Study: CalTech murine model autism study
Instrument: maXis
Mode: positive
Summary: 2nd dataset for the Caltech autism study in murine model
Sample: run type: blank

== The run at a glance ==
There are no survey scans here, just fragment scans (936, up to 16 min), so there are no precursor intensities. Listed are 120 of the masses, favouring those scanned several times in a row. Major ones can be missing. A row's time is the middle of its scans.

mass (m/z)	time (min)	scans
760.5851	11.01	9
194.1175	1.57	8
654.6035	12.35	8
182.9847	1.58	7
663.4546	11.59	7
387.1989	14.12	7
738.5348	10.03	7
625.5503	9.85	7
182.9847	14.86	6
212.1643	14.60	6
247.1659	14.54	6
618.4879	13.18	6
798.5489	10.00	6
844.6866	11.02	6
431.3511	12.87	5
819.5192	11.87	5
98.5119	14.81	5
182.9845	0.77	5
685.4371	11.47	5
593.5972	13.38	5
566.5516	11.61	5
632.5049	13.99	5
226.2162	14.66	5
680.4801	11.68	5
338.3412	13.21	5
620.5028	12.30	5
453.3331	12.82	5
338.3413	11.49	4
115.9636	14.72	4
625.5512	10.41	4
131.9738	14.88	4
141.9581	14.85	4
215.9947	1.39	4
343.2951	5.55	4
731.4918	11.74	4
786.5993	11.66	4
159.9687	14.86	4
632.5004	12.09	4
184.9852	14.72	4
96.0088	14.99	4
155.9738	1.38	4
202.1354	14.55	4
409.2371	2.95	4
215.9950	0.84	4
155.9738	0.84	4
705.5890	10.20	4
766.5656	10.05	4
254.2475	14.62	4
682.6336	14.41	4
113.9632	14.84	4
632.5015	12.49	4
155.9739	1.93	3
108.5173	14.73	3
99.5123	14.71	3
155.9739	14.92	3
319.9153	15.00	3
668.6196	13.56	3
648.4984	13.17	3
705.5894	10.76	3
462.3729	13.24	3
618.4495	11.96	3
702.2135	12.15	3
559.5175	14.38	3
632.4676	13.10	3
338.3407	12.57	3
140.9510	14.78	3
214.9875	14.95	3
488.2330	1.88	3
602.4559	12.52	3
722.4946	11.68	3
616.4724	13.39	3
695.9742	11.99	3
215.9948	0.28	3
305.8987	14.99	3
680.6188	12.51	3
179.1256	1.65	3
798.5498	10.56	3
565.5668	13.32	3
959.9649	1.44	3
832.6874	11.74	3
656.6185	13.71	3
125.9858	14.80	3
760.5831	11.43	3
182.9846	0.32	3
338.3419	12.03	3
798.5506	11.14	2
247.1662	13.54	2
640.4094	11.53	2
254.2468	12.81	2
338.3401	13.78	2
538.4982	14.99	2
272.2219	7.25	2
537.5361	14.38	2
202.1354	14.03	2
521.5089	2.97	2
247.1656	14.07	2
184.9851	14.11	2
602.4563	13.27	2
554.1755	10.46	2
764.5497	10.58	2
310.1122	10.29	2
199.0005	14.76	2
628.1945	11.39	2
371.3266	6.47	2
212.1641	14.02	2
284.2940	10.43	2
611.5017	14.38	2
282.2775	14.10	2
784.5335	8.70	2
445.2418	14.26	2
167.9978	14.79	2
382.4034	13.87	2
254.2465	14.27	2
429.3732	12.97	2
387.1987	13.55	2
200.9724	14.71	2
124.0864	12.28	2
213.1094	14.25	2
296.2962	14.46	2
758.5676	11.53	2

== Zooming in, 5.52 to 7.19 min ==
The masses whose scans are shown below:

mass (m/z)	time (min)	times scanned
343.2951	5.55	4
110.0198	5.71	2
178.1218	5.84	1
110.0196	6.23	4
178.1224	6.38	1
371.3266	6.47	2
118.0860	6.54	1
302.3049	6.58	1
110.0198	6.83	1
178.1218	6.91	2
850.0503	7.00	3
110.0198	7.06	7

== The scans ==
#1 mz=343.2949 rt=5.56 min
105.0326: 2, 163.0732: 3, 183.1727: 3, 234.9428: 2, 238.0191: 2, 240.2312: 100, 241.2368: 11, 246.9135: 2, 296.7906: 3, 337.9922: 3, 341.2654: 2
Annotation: Ion formula C19H39N2O3+; adduct and structure open. Class: Carboxylic acids and derivatives. A better scan would help confirm this.
Peaks: m/z 240.2312 C15H30NO+

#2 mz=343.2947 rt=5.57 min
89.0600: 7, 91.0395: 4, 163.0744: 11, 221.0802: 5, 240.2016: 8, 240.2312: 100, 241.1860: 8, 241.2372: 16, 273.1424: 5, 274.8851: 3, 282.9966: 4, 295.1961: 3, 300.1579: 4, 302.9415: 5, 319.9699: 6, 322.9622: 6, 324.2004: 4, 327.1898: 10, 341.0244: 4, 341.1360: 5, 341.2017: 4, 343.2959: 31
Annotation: Ion formula C19H39N2O3+; adduct and structure open. A better scan would help confirm this.
Peaks: m/z 91.0395 C3H7O3+; m/z 163.0744 C10H11O2+; m/z 240.2312 C15H30NO+; m/z 343.2959 C19H39N2O3+ precursor

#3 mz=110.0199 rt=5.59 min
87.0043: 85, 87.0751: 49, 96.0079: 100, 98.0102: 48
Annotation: Reads as inorganic or metal-containing ion. A better scan would help confirm this.

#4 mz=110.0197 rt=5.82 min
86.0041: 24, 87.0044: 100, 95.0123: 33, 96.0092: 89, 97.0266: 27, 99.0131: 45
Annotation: Reads as inorganic or metal-containing ion. A better scan would help confirm this.

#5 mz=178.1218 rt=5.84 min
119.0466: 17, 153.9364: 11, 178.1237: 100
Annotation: Ion formula C11H16NO+; adduct and structure open. A better scan would help confirm this.

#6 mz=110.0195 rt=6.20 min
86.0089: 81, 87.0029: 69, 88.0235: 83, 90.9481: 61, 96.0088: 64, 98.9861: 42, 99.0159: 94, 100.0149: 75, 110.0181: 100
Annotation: Reads as inorganic or metal-containing ion. A better scan would help confirm this.

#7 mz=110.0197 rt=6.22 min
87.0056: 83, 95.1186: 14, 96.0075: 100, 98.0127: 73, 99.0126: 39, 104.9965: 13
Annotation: Reads as inorganic or metal-containing ion. A better scan would help confirm this.

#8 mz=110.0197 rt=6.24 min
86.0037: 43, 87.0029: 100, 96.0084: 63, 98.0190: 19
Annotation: Reads as inorganic or metal-containing ion. A better scan would help confirm this.

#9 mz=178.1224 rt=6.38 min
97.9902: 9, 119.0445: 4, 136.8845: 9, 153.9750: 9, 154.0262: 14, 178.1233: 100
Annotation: Ion formula probably C11H16NO+.

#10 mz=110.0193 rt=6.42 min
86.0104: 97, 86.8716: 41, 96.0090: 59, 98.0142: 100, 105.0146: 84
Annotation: Reads as inorganic or metal-containing ion. A better scan would help confirm this.

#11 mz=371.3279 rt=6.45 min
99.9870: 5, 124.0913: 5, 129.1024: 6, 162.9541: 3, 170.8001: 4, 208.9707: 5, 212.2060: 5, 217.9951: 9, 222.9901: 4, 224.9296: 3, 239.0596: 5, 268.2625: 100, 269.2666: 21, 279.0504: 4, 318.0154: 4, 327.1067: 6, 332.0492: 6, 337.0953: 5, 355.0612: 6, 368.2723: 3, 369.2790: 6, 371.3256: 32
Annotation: Ion formula C21H43N2O3+; adduct and structure open. A better scan would help confirm this.
Peaks: m/z 129.1024 C6H13N2O+; m/z 268.2625 C17H34NO+; m/z 371.3256 C21H43N2O3+ precursor

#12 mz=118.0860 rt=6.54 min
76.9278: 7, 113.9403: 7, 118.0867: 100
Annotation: Ion formula probably C5H12NO2+. A better scan would help confirm this.

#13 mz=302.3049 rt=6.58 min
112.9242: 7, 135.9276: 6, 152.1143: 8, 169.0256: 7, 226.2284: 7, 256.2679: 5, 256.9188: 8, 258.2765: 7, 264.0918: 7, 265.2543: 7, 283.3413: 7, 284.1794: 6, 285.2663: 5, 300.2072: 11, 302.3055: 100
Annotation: Ion formula probably C18H40NO2+.

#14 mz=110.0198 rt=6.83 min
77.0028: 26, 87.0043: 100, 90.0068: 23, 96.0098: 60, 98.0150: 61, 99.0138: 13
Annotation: Reads as inorganic or metal-containing ion. A better scan would help confirm this.

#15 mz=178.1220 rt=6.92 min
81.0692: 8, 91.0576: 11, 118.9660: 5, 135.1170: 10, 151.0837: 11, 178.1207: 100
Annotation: Ion formula probably C11H16NO+.

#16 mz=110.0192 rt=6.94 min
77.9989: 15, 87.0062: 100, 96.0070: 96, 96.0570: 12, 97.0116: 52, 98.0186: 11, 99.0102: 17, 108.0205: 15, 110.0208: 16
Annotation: Reads as inorganic or metal-containing ion.

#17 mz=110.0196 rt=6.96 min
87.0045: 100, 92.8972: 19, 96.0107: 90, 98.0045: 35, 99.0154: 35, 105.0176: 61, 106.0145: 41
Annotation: Reads as inorganic or metal-containing ion. A better scan would help confirm this.

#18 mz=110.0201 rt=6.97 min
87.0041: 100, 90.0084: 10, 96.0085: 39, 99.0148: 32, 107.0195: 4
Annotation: Reads as inorganic or metal-containing ion. A better scan would help confirm this.

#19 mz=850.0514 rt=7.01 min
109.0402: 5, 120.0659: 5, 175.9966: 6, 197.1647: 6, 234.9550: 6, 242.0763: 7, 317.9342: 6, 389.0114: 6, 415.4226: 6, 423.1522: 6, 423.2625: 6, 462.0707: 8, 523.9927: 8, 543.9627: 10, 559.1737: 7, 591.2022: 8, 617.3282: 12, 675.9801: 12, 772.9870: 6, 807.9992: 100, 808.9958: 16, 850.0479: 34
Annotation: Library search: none. Formula: undetermined. Mass differences fit C3H6 to 807.9992.

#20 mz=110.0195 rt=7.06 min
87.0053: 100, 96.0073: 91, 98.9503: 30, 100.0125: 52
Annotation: Reads as inorganic or metal-containing ion. A better scan would help confirm this.

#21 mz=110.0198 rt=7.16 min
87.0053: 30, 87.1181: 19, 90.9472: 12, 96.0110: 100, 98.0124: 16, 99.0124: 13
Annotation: Reads as inorganic or metal-containing ion. A better scan would help confirm this.

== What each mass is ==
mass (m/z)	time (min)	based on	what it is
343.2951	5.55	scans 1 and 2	probably C19H39N2O3+
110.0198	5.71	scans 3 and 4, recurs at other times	probably an inorganic or metal-containing ion (perhaps background, or a peak's tail)
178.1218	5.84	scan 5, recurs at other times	probably C11H16NO+ (perhaps background, or a peak's tail)
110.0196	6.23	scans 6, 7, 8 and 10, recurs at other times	probably an inorganic or metal-containing ion (perhaps background, or a peak's tail)
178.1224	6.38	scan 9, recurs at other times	tentatively C11H16NO+ (perhaps background, or a peak's tail)
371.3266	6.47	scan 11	probably C21H43N2O3+
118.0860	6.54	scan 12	tentatively C5H12NO2+
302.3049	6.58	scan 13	tentatively C18H40NO2+
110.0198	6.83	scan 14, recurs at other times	probably an inorganic or metal-containing ion (perhaps background, or a peak's tail)
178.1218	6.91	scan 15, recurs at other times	tentatively C11H16NO+ (perhaps background, or a peak's tail)
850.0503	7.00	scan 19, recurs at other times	unlabelled (perhaps background, or a peak's tail)
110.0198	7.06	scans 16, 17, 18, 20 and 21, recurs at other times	probably an inorganic or metal-containing ion (perhaps background, or a peak's tail)